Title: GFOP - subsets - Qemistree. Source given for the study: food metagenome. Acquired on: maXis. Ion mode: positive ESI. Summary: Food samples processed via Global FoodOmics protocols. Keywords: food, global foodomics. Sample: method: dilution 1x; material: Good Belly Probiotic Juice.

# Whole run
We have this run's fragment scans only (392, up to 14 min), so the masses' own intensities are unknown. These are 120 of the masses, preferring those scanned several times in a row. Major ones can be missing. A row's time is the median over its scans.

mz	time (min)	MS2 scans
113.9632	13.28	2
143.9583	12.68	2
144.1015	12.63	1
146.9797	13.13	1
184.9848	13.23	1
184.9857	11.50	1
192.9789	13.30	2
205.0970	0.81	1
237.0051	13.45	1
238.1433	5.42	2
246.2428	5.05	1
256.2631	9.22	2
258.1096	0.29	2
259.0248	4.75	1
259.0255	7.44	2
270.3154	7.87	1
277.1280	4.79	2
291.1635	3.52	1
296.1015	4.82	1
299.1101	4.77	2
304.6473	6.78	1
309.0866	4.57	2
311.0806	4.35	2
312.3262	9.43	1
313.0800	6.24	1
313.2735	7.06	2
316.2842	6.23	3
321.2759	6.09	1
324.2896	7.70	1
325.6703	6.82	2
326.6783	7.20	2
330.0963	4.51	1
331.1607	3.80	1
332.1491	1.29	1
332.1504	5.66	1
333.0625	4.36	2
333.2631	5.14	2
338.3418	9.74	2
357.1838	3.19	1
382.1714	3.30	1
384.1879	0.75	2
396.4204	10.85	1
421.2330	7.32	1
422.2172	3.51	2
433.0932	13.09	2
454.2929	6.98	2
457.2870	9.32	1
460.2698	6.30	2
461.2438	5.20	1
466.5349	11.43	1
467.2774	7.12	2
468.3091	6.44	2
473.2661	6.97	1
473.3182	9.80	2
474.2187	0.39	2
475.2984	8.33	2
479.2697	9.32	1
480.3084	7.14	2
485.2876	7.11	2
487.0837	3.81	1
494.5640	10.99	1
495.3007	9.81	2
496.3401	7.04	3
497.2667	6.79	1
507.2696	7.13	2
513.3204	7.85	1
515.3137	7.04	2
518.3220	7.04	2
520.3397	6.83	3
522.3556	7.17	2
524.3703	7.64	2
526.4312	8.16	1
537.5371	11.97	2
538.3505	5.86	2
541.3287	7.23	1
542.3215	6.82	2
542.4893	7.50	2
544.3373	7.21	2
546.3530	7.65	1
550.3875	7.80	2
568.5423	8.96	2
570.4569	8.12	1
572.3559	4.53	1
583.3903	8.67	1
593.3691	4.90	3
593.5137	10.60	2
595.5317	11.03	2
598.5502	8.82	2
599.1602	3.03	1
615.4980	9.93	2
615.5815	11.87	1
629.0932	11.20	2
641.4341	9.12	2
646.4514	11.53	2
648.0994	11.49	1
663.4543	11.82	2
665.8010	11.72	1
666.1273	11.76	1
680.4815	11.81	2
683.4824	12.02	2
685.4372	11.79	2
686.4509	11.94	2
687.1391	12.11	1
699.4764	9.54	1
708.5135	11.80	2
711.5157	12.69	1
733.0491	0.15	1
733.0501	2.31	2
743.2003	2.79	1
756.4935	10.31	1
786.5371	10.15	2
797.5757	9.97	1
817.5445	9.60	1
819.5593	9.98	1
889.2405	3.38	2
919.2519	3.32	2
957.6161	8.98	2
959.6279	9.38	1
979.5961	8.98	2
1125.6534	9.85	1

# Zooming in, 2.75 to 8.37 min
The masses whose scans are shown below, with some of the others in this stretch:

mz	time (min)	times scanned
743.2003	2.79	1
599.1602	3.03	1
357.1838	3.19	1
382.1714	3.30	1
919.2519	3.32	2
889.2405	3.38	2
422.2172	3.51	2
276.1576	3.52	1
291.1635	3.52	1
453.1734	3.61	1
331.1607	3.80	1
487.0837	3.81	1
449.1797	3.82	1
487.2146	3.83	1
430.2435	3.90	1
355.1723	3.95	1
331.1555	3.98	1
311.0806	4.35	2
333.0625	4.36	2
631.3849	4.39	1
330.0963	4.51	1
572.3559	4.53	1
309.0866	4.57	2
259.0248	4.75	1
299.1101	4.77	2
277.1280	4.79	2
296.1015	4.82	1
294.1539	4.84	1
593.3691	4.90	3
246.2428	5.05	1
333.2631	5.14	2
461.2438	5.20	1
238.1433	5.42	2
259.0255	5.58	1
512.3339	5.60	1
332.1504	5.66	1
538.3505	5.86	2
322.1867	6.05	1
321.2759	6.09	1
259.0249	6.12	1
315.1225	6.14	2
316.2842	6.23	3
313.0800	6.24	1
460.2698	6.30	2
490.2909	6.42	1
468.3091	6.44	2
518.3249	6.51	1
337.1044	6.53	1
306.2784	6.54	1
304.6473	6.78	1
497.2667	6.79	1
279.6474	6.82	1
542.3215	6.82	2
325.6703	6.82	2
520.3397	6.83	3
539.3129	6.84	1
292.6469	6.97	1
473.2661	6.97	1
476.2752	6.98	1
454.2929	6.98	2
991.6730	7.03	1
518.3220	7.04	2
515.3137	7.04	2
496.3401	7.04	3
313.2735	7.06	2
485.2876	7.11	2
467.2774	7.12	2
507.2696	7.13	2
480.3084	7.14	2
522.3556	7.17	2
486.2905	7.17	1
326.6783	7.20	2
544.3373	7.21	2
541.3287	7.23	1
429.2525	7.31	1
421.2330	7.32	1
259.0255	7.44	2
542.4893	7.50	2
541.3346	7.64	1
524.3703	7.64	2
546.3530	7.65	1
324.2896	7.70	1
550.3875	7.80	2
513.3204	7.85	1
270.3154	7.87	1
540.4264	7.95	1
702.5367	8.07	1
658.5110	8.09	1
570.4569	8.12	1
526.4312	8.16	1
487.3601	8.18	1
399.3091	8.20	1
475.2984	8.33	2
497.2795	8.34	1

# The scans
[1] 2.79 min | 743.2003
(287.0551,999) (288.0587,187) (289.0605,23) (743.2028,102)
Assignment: Best ion formula, uncertain: C32H39O20+. Class: Flavonoids.
Peak assignments:
743.2028 C32H39O20+ precursor
287.0551 C15H11O6+

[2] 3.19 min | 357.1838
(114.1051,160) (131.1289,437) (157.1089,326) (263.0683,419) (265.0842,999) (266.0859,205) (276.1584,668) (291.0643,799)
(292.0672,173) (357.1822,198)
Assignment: Small ions: 131.1289 C5H15N4+.

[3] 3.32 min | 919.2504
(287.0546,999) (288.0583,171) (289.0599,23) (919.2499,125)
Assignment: [M]+ of C42H47O23; a weak lead is COc1cc(C=CC(=O)OCC2OC(Oc3cc4c(OC5OC(CO)C(O)C(O)C5O)cc(O)cc4[o+]c3-c3ccc(O)c(O)c3)C(OC3OCC(O)C(O)C3O)C(O)C2O)ccc1O or something close to it. Class: Flavonoids.
Peak assignments:
919.2499 C42H47O23+ precursor
287.0546 C15H11O6+
Structure candidates for C42H47O23 [M]+, most likely first:
COc1cc(C=CC(=O)OCC2OC(Oc3cc4c(OC5OC(CO)C(O)C(O)C5O)cc(O)cc4[o+]c3-c3ccc(O)c(O)c3)C(OC3OCC(O)C(O)C3O)C(O)C2O)ccc1O, p=0.14
COc1cc(C=CC(=O)OCC2OC(OCC3OC(Oc4cc5c(O)cc(O)cc5[o+]c4-c4ccc(O)c(O)c4)C(OCC4OC(O)C(O)C4O)C(O)C3O)C(O)C(O)C2O)ccc1O, p=0.08
Cyanidin 3-xylosyl(feruloylglucosyl)galactoside, COc1cc(C=CC(=O)OCC2OC(OCC3OC(Oc4cc5c(O)cc(O)cc5[o+]c4-c4ccc(O)c(O)c4)C(OC4OCC(O)C(O)C4O)C(O)C3O)C(O)C(O)C2O)ccc1O, p=0.07
none of these, p=0.71

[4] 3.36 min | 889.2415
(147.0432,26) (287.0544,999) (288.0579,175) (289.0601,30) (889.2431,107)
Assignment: Ion C41H45O22+, likely [M]+ of C41H45O22; structure open. Class: Flavonoids.
Peak assignments:
889.2431 C41H45O22+ precursor
287.0544 C15H11O6+
Structure candidates for C41H45O22 [M]+, most likely first:
Cyanidin 3-[6-(6-p-coumarylglucosyl)-2-xylosylgalactoside], O=C(C=Cc1ccc(O)cc1)OCC1OC(OCC2OC(Oc3cc4c(O)cc(O)cc4[o+]c3-c3ccc(O)c(O)c3)C(OC3OCC(O)C(O)C3O)C(O)C2O)C(O)C(O)C1O, p=0.10
O=C(C=Cc1ccc(O)cc1)OCC1OC(OCC2OC(Oc3cc4c(O)cc(O)cc4[o+]c3-c3ccc(O)c(O)c3)C(OCC3OC(O)C(O)C3O)C(O)C2O)C(O)C(O)C1O, p=0.05
O=C(C=Cc1ccc(O)cc1)OCC1OC(Oc2cc3c(OC4OC(CO)C(O)C(O)C4O)cc(O)cc3[o+]c2-c2ccc(O)c(O)c2)C(OC2OCC(O)C(O)C2O)C(O)C1O, p=0.03
none of these, p=0.82

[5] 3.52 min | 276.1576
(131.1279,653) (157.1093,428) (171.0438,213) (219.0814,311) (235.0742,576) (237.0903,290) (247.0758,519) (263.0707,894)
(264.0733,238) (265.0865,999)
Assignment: Small ions: 131.1279 C5H15N4+.

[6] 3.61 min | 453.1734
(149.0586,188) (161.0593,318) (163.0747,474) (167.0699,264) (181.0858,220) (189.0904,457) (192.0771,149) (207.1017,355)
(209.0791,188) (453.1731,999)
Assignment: Candidate ion formulas, none certain: C20H30NaO10+ 0.18.

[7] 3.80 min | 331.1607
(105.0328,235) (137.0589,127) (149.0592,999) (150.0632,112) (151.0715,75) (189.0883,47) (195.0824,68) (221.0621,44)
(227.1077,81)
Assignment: Candidate ion formulas, none certain: C13H23N4O6+ 0.24.

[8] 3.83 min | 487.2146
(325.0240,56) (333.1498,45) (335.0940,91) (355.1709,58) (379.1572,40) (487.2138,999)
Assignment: Best ion formula, uncertain: C21H36NaO11+.
Peak assignments:
487.2138 C21H36NaO11+ precursor
355.1709 C16H28NaO7+
335.0940 C11H20NaO10+
333.1498 C13H26NaO8+
Structure candidates for C21H36O11 [M+Na]+, most likely first:
C=CC1(C)CCC(C(C)(C)OC2OC(COC3OCC(O)(CO)C3O)C(O)C(O)C2O)O1, p=0.07
CC1(C)C2CC(OC3OC(CO)C(OC4OCC(O)(CO)C4O)C(O)C3O)C1(C)CC2O, p=0.05
CC1(C)C2CC(OC3OC(COC4OCC(O)(CO)C4O)C(O)C(O)C3O)C1(C)CC2O, p=0.05
none of these, p=0.83

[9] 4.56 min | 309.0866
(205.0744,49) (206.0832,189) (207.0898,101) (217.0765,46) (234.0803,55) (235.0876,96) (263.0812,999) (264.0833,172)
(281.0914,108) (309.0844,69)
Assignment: Likely Flazin, O=C(O)c1cc2c([nH]c3ccccc32)c(-c2ccc(CO)o2)n1 (C17H12N2O4, [M+H]+). Class: Harmala alkaloids.
Peak assignments:
309.0844 C17H13N2O4+ precursor
281.0914 C16H13N2O3+ (CO lost)
263.0812 C16H11N2O2+ (CH2O2 lost)
217.0765 C15H9N2+ (C2H4O4 lost)
206.0832 C14H10N2+•
205.0744 C14H9N2+
Structure candidates for C17H12N2O4 [M+H]+, most likely first:
Flazin, O=C(O)c1cc2c([nH]c3ccccc32)c(-c2ccc(CO)o2)n1, p=0.81
none of these, p=0.19

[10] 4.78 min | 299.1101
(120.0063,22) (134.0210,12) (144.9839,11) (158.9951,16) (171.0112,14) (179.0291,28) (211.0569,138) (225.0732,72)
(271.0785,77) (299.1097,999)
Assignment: Tentatively Triethyl citrate, CCOC(=O)CC(O)(CC(=O)OCC)C(=O)OCC (C12H20O7, [M+Na]+). Class: Carboxylic acids and derivatives.
Peak assignments:
299.1097 C12H20NaO7+ precursor
271.0785 C10H16NaO7+ (C2H4 lost)
225.0732 C9H14NaO5+ (C3H6O2 lost)
211.0569 C8H12NaO5+ (C4H8O2 lost)
Structure candidates for C12H20O7 [M+Na]+, most likely first:
Triethyl citrate, CCOC(=O)CC(O)(CC(=O)OCC)C(=O)OCC, p=0.58
none of these, p=0.42

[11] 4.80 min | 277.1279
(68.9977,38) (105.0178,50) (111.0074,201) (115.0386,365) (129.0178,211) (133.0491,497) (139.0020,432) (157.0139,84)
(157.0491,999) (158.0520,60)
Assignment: Comes out with scan 10, and the two masses fit one molecule, C12H20O7, as [M+Na]+ there and [M+H]+ here. Level 2: Triethyl citrate | C12H20O7 | [M+H]+ | CCOC(=O)CC(O)(CC(=O)OCC)C(=O)OCC Regioisomers cannot be ruled out by MS2. (Organic acids and derivatives > Carboxylic acids and derivatives).
Peak assignments:
157.0491 C7H9O4+
133.0491 C5H9O4+
129.0178 C5H5O4+
115.0386 C5H7O3+
111.0074 C5H3O3+
105.0178 C3H5O4+

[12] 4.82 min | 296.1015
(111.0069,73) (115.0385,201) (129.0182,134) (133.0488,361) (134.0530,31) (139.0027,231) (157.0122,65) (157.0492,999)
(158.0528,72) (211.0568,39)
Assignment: Small ions: 115.0385 C5H7O3+, 111.0069 C5H3O3+.

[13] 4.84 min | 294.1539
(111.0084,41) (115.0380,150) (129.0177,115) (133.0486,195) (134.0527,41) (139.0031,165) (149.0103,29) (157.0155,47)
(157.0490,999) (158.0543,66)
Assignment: Elutes with scan 11, and together they fit one molecule, C12H20O7, as [M+H]+ there and [M+NH4]+ here. Likely Triethyl citrate, CCOC(=O)CC(O)(CC(=O)OCC)C(=O)OCC (C12H20O7, [M+NH4]+). Class: Carboxylic acids and derivatives.
Peak assignments:
157.0490 C7H9O4+
133.0486 C5H9O4+
129.0177 C5H5O4+
115.0380 C5H7O3+
Structure candidates for C12H20O7 [M+NH4]+, most likely first:
Triethyl citrate, CCOC(=O)CC(O)(CC(=O)OCC)C(=O)OCC, p=0.86
none of these, p=0.14

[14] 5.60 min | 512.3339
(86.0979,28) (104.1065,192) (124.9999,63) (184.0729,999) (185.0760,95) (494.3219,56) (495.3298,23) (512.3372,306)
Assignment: Tentatively the lipid LPC 16:0;O (C24H50NO8P, [M+H]+).
Peak assignments:
512.3372 C24H51NO8P+ precursor
494.3219 C24H49NO7P+ (H2O lost)
184.0729 C5H15NO4P+
124.9999 C2H6O4P+
104.1065 C5H14NO+

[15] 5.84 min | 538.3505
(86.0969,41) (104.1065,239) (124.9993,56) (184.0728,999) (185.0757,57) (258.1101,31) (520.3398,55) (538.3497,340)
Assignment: Probably LPC 18:1;O, C26H52NO8P, as [M+H]+.
Peak assignments:
538.3497 C26H53NO8P+ precursor
520.3398 C26H51NO7P+ (H2O lost)
184.0728 C5H15NO4P+
124.9993 C2H6O4P+
104.1065 C5H14NO+
86.0969 C5H12N+

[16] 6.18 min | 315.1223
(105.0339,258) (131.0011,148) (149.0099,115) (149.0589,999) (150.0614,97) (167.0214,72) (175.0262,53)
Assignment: Tentatively Diethylene glycol dibenzoate, O=C(OCCOCCOC(=O)c1ccccc1)c1ccccc1 (C18H18O5, [M+H]+).
Peak assignments:
149.0589 C9H9O2+
105.0339 C7H5O+
Structure candidates for C18H18O5 [M+H]+, most likely first:
Diethylene glycol dibenzoate, O=C(OCCOCCOC(=O)c1ccccc1)c1ccccc1, p=0.68
none of these, p=0.32

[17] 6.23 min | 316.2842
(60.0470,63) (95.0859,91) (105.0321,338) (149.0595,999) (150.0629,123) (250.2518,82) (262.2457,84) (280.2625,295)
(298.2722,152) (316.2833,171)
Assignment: Ion C18H38NO3+, likely [M+H]+ of C18H37NO3; structure open.

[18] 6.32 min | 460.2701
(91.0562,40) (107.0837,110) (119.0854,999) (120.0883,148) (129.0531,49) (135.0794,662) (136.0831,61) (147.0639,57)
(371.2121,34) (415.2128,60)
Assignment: Best ion formula, uncertain: C26H38NO6+. A better scan would help confirm this.
Peak assignments:
415.2128 C24H31O6+ (C2H7N lost)
147.0639 C6H11O4+
135.0794 C9H11O+
119.0854 C9H11+

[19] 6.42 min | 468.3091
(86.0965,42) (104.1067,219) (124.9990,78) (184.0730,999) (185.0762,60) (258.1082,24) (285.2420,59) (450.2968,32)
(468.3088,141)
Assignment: LPC 14:0, C22H46NO7P, [M+H]+; lysophosphatidylcholine by its class-specific fragments. The spectrum gives chain length, not branching or attachment site.
Peak assignments:
468.3088 C22H47NO7P+ precursor
285.2420 C17H33O3+
184.0730 C5H15NO4P+
124.9990 C2H6O4P+
104.1067 C5H14NO+
86.0965 C5H12N+

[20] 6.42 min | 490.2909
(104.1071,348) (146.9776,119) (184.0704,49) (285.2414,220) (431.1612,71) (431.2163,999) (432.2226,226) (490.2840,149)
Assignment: Comes out with scan 19, and together they fit one molecule, C22H46NO7P, as [M+H]+ there and [M+Na]+ here. Tentatively the lipid LPC 14:0 (C22H46NO7P, [M+Na]+).
Peak assignments:
490.2840 C22H46NNaO7P+ precursor
431.2163 C19H37NaO7P+ (C3H9N lost)
285.2414 C17H33O3+
104.1071 C5H14NO+

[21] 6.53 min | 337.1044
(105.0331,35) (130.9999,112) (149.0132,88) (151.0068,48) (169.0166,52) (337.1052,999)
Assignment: Ion formula C18H18NaO5+; adduct and structure open. Another ion of the same compound would help confirm this.

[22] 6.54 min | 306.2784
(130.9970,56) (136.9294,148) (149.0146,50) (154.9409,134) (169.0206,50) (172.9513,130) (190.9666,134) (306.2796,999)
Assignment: Best ion formula, uncertain: C20H36NO+.

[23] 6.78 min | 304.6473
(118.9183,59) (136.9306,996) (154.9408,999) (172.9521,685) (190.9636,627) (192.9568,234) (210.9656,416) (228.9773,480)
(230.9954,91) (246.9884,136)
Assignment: Likely inorganic or metal-containing ion.

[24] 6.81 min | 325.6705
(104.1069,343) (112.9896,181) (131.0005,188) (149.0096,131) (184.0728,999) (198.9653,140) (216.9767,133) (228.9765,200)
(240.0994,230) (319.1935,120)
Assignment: Small ions: 104.1069 C5H14NO+. Often a marker: 104.1069 (choline); isomers are possible.

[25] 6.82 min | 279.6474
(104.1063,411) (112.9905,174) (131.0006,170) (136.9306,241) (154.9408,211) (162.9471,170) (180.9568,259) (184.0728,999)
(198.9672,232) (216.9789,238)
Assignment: Unknown.

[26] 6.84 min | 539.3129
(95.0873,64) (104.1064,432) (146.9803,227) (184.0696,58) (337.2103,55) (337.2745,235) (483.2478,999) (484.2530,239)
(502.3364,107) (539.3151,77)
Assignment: Precursor loses C4H8 to 483.2478. Small ions: 104.1064 C5H14NO+. Often a marker: 104.1064 (choline); isomers are possible.

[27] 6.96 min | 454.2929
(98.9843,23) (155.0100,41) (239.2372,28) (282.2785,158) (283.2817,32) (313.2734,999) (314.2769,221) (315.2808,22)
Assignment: Fragments are those of a lysophosphatidylethanolamine. Mass fits LPE 16:0, C21H44NO7P, as [M+H]+.
Peak assignments:
313.2734 C19H37O3+
282.2785 C18H36NO+
155.0100 C3H8O5P+

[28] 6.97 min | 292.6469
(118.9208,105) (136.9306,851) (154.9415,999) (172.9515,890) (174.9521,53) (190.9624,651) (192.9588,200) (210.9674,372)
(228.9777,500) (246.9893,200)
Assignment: Likely inorganic or metal-containing ion.

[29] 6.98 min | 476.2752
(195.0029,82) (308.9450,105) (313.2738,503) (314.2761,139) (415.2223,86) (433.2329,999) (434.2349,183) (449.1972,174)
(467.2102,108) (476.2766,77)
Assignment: Comes out with scan 27, and together they fit one molecule, C21H44NO7P, as [M+H]+ there and [M+Na]+ here. Tentatively the lipid LPE 16:0 (C21H44NO7P, [M+Na]+).
Peak assignments:
476.2766 C21H44NNaO7P+ precursor
433.2329 C19H39NaO7P+ (C2H5N lost)
415.2223 C19H37NaO6P+ (C2H7NO lost)
313.2738 C19H37O3+
195.0029 C3H9NaO6P+

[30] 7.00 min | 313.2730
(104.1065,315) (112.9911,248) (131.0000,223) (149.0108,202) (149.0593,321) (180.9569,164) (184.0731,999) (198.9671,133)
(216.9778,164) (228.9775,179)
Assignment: Small ions: 104.1065 C5H14NO+. Often a marker: 104.1065 (choline); isomers are possible.

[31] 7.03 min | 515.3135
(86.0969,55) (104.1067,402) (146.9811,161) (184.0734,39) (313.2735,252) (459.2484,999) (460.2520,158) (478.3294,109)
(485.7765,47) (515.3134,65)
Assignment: Precursor loses C4H8 to 459.2484. Small ions: 104.1067 C5H14NO+, 86.0969 C5H12N+. Often a marker: 104.1067 (choline); isomers are possible.

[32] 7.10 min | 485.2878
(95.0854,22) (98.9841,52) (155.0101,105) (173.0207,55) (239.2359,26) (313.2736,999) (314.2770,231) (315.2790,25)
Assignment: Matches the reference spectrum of LPG 16:0: C22H45O9P, ion [M+H]+. Branching and the place of the chain on the backbone are not determined. Class: lysophosphatidylglycerol.
Peak assignments:
313.2736 C19H37O3+
239.2359 C16H31O+
173.0207 C3H10O6P+
155.0101 C3H8O5P+

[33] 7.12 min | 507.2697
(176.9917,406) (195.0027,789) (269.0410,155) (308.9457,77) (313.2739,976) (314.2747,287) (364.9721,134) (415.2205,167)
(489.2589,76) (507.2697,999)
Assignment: Elutes with scan 32, and together they fit one molecule, C22H45O9P, as [M+H]+ there and [M+Na]+ here. Probably LPG 16:0, C22H45O9P, as [M+Na]+.
Peak assignments:
507.2697 C22H45NaO9P+ precursor
489.2589 C22H43NaO8P+ (H2O lost)
415.2205 C19H37NaO6P+ (C3H8O3 lost)
313.2739 C19H37O3+
195.0027 C3H9NaO6P+
176.9917 C3H7NaO5P+

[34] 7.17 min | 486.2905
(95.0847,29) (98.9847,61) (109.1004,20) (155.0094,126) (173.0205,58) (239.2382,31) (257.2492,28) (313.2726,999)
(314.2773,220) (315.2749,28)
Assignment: Probably LPG 16:0, C22H45O9P, as [M+H]+. The selected precursor is its M+1 isotope peak.

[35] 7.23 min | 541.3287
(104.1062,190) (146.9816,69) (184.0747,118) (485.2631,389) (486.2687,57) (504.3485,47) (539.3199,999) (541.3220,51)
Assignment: Precursor loses C4H8 to 485.2631. Small ions: 104.1062 C5H14NO+. Often a marker: 104.1062 (choline); isomers are possible.

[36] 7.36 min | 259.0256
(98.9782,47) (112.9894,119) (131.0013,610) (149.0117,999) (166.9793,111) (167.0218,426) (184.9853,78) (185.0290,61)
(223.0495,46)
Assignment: Likely metal adduct ion.

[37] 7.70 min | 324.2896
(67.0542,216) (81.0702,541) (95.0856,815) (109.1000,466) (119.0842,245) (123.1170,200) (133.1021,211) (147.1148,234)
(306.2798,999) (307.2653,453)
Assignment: Ion C20H38NO2+, likely [M+H]+ of C20H37NO2; structure open.
Peak assignments:
306.2798 C20H36NO+ (H2O lost)
123.1170 C9H15+
109.1000 C8H13+
95.0856 C7H11+
81.0702 C6H9+
67.0542 C5H7+

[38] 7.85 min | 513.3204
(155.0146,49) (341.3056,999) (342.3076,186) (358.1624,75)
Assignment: Probably LPG 18:0, C24H49O9P, as [M+H]+.
Peak assignments:
341.3056 C21H41O3+

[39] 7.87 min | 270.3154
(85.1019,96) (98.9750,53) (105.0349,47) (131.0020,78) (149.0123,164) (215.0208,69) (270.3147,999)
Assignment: Ion formula C18H40N+; adduct and structure open.

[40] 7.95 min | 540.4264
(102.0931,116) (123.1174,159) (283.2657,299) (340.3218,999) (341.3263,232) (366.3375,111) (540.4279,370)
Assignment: Ion C31H58NO6+, likely [M+H]+ of C31H57NO6; structure open. Class: Fatty Acyls.
Peak assignments:
540.4279 C31H58NO6+ precursor
366.3375 C23H44NO2+
340.3218 C21H42NO2+
123.1174 C9H15+
Structure candidates for C31H57NO6 [M+H]+, most likely first:
CCCCCCCCCCCCCCCC(=O)OCCN1C(C)(C)CC(OC(=O)CCC(=O)O)CC1(C)C (in silico), p=0.23
none of these, p=0.77

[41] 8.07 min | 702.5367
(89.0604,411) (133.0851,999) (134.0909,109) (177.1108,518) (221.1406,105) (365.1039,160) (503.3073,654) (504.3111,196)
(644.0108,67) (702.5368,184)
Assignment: Best ion formula, uncertain: C35H76NO12+.
Peak assignments:
702.5368 C35H76NO12+ precursor
503.3073 C22H47O12+
221.1406 C13H19NO2+•
177.1108 C8H17O4+
133.0851 C6H13O3+
89.0604 C4H9O2+
Structure candidates for C35H72O12 [M+NH4]+, most likely first:
CCCCCCCCCCCCCOCCOCCOCCOCCOCCOCCOCCOCCOCCOCCOCCO, p=0.26
CCCCCCCCCCCC(C)OCCOCCOCCOCCOCCOCCOCCOCCOCCOCCOCCO (in silico), p=0.04
none of these, p=0.70

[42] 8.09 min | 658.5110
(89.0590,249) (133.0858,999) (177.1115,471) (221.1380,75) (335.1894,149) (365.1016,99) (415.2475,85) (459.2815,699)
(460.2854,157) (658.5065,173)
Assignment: Best ion formula, uncertain: C33H72NO11+. A better scan would help confirm this.
Peak assignments:
658.5065 C33H72NO11+ precursor
221.1380 C10H21O5+
177.1115 C8H17O4+
133.0858 C6H13O3+
89.0590 C4H9O2+
Structure candidates for C33H68O11 [M+NH4]+, most likely first:
C13-Alcohol-10-ethoxylate, CCCCCCCCCCCCCOCCOCCOCCOCCOCCOCCOCCOCCOCCOCCO, p=0.13
CCCCCCCCCCCC(C)OCCOCCOCCOCCOCCOCCOCCOCCOCCOCCO, p=0.05
none of these, p=0.82

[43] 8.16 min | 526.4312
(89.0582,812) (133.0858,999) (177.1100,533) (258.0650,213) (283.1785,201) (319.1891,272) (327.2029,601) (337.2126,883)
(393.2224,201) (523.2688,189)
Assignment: Best ion formula, uncertain: C27H60NO8+. A better scan would help confirm this.

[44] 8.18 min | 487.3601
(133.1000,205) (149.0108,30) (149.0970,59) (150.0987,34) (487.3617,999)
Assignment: Ion C25H52NaO7+, likely [M+Na]+ of C25H52O7; structure open. Another ion of the same compound would help confirm this.
Peak assignments:
487.3617 C25H52NaO7+ precursor
133.1000 C10H13+

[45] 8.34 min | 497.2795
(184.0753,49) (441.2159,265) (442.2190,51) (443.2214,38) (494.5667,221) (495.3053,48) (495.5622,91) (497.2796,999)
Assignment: Best ion formula, uncertain: C28H43NaO4P+. Another ion of the same compound would help confirm this.

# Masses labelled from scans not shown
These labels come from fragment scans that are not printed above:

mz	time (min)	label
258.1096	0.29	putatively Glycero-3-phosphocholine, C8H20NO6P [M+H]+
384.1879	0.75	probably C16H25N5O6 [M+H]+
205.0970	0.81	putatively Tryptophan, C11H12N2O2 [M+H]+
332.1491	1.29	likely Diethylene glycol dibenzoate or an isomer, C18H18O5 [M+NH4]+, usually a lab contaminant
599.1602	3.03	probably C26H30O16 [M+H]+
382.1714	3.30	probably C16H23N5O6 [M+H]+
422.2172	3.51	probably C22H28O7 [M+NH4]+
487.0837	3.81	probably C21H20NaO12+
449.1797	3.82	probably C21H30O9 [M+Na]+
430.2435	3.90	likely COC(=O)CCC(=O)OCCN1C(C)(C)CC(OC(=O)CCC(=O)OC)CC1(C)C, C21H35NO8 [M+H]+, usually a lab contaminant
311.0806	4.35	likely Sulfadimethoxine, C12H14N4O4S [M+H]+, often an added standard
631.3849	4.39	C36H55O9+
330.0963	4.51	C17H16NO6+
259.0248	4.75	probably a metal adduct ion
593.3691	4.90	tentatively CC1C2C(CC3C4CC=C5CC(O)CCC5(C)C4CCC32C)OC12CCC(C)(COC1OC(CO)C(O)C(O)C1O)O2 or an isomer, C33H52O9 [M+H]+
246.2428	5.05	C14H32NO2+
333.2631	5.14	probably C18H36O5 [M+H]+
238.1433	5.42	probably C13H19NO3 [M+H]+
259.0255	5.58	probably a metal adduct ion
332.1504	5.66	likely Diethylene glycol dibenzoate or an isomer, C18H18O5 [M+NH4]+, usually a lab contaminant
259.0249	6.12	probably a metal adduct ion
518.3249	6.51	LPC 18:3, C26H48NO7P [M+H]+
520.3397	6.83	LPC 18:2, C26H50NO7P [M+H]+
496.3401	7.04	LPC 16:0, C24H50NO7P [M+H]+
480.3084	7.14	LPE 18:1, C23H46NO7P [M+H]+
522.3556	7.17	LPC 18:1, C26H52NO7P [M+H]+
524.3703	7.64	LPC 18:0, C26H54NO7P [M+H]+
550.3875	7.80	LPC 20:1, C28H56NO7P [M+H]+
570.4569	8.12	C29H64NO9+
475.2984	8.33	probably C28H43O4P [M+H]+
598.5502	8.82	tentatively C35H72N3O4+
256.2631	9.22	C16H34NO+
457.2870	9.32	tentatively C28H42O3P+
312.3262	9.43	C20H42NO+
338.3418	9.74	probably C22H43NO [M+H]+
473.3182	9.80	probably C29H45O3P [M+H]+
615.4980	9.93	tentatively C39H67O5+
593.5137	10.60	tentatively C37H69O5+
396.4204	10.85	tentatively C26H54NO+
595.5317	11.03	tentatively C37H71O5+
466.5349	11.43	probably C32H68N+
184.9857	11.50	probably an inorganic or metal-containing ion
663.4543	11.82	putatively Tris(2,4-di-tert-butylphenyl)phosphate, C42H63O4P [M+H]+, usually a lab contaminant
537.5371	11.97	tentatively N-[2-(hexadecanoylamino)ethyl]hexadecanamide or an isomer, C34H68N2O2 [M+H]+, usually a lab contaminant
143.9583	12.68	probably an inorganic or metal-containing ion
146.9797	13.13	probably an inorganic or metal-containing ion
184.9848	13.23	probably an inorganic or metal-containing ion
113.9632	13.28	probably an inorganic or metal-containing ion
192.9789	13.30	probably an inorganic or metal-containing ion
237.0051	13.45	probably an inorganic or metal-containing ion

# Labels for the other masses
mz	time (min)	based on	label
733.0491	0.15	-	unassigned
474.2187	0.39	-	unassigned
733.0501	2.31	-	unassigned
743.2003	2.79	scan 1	tentatively C32H39O20+
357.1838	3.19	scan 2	unassigned
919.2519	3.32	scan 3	tentatively COc1cc(C=CC(=O)OCC2OC(Oc3cc4c(OC5OC(CO)C(O)C(O)C5O)cc(O)cc4[o+]c3-c3ccc(O)c(O)c3)C(OC3OCC(O)C(O)C3O)C(O)C2O)ccc1O or an isomer, C42H47O23 [M]+
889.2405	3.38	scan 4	probably C41H45O22 [M]+
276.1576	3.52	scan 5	unassigned
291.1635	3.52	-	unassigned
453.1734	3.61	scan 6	unassigned
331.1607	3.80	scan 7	unassigned
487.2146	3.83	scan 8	tentatively C21H36NaO11+
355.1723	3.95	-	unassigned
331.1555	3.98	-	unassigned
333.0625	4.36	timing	probably [M+Na]+ of the molecule that gives 311.0806 (likely Sulfadimethoxine), often an added standard
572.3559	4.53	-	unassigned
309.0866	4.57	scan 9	likely Flazin, C17H12N2O4 [M+H]+
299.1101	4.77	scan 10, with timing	probably [M+Na]+ of the molecule that gives 277.1280 (putatively Triethyl citrate), usually a lab contaminant
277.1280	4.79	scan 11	putatively Triethyl citrate, C12H20O7 [M+H]+, usually a lab contaminant
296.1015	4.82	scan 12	unassigned
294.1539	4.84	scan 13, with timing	probably [M+NH4]+ of the molecule that gives 277.1280 (putatively Triethyl citrate), usually a lab contaminant
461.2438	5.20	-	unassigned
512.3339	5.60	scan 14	tentatively LPC 16:0;O, C24H50NO8P [M+H]+
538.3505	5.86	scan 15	likely LPC 18:1;O, C26H52NO8P [M+H]+
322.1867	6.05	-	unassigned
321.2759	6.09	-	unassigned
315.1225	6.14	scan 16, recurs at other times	tentatively Diethylene glycol dibenzoate, C18H18O5 [M+H]+, usually a lab contaminant (perhaps background, or a peak's tail)
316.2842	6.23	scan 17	probably C18H37NO3 [M+H]+
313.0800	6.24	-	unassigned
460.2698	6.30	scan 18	tentatively C26H38NO6+
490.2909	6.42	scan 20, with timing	probably [M+Na]+ of the molecule that gives 468.3091 (LPC 14:0)
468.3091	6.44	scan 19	LPC 14:0, C22H46NO7P [M+H]+
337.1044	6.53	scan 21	probably C18H18NaO5+
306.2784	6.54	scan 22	tentatively C20H36NO+
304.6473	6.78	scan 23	probably an inorganic or metal-containing ion
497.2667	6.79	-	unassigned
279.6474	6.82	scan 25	unassigned
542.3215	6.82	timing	probably [M+Na]+ of the molecule that gives 520.3397 (LPC 18:2)
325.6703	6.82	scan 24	unassigned
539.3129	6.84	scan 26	unassigned
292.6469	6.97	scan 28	probably an inorganic or metal-containing ion
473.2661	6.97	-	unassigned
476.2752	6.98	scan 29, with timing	probably [M+Na]+ of the molecule that gives 454.2929 (LPE 16:0)
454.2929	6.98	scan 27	LPE 16:0, C21H44NO7P [M+H]+
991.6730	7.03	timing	probably [2M+H]+ of the molecule that gives 496.3401 (LPC 16:0)
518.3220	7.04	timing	probably [M+Na]+ of the molecule that gives 496.3401 (LPC 16:0)
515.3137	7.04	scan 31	unassigned
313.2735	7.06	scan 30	unassigned
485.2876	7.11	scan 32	putatively LPG 16:0, C22H45O9P [M+H]+
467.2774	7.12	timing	probably [M+H-H2O]+ of the molecule that gives 485.2876 (putatively LPG 16:0)
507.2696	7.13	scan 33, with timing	probably [M+Na]+ of the molecule that gives 485.2876 (putatively LPG 16:0)
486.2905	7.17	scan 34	perhaps an isotope peak of C22H46O9P+
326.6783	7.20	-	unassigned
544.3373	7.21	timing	probably [M+Na]+ of the molecule that gives 522.3556 (LPC 18:1)
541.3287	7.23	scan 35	unassigned
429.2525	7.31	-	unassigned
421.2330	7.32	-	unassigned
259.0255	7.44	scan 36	probably a metal adduct ion
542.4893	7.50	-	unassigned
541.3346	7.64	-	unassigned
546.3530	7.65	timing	probably [M+Na]+ of the molecule that gives 524.3703 (LPC 18:0)
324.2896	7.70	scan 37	probably C20H37NO2 [M+H]+
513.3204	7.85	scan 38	likely LPG 18:0, C24H49O9P [M+H]+
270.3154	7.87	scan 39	probably C18H40N+
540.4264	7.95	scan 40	probably C31H57NO6 [M+H]+
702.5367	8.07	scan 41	tentatively C35H76NO12+
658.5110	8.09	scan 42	tentatively C33H72NO11+
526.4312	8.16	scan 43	tentatively C27H60NO8+
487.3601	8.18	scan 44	probably C25H52O7 [M+Na]+
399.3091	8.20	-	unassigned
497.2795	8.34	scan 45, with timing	probably [M+Na]+ of the molecule that gives 475.2984 (C28H43O4P)
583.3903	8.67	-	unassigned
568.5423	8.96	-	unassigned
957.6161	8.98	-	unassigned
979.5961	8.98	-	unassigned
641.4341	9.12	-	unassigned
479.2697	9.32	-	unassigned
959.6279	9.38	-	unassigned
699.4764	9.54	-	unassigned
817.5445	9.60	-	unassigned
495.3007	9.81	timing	probably [M+Na]+ of the molecule that gives 473.3182 (C29H45O3P)
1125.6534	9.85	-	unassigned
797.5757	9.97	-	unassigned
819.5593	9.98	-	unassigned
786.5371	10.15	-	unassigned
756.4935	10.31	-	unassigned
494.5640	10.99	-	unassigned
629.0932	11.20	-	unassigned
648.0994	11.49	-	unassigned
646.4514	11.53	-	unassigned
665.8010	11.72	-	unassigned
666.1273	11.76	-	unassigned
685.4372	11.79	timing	probably [M+Na]+ of the molecule that gives 663.4543 (putatively Tris(2,4-di-tert-butylphenyl)phosphate), usually a lab contaminant
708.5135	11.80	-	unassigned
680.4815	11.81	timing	probably [M+NH4]+ of the molecule that gives 663.4543 (putatively Tris(2,4-di-tert-butylphenyl)phosphate), usually a lab contaminant
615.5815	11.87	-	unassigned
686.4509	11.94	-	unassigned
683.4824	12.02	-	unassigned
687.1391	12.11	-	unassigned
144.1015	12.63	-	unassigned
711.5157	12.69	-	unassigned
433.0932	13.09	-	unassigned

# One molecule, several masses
- At 4.35 min, 2 masses probably come from one molecule, likely Sulfadimethoxine (C12H14N4O4S), often an added standard: 311.0806 [M+H]+ and 333.0625 [M+Na]+.
- At 4.79 min, 3 masses probably come from one molecule, putatively Triethyl citrate (C12H20O7), usually a lab contaminant: 277.1280 [M+H]+, 299.1101 [M+Na]+ and 294.1539 [M+NH4]+.
- At 6.44 min, 2 masses probably come from one molecule, LPC 14:0 (C22H46NO7P): 468.3091 [M+H]+ and 490.2909 [M+Na]+.
- At 6.83 min, 2 masses probably come from one molecule, LPC 18:2 (C26H50NO7P): 520.3397 [M+H]+ and 542.3215 [M+Na]+.
- At 6.98 min, 2 masses probably come from one molecule, LPE 16:0 (C21H44NO7P): 454.2929 [M+H]+ and 476.2752 [M+Na]+.
- At 7.04 min, 3 masses probably come from one molecule, LPC 16:0 (C24H50NO7P): 496.3401 [M+H]+, 518.3220 [M+Na]+ and 991.6730 [2M+H]+.
- At 7.11 min, 3 masses probably come from one molecule, putatively LPG 16:0 (C22H45O9P): 485.2876 [M+H]+, 507.2696 [M+Na]+ and 467.2774 [M+H-H2O]+.
- At 7.17 min, 2 masses probably come from one molecule, LPC 18:1 (C26H52NO7P): 522.3556 [M+H]+ and 544.3373 [M+Na]+.
- At 7.64 min, 2 masses probably come from one molecule, LPC 18:0 (C26H54NO7P): 524.3703 [M+H]+ and 546.3530 [M+Na]+.
- At 8.33 min, 2 masses probably come from one molecule, C28H43O4P: 475.2984 [M+H]+ and 497.2795 [M+Na]+.
- At 9.80 min, 2 masses probably come from one molecule, C29H45O3P: 473.3182 [M+H]+ and 495.3007 [M+Na]+.
- At 11.82 min, 3 masses probably come from one molecule, putatively Tris(2,4-di-tert-butylphenyl)phosphate (C42H63O4P), usually a lab contaminant: 663.4543 [M+H]+, 685.4372 [M+Na]+ and 680.4815 [M+NH4]+.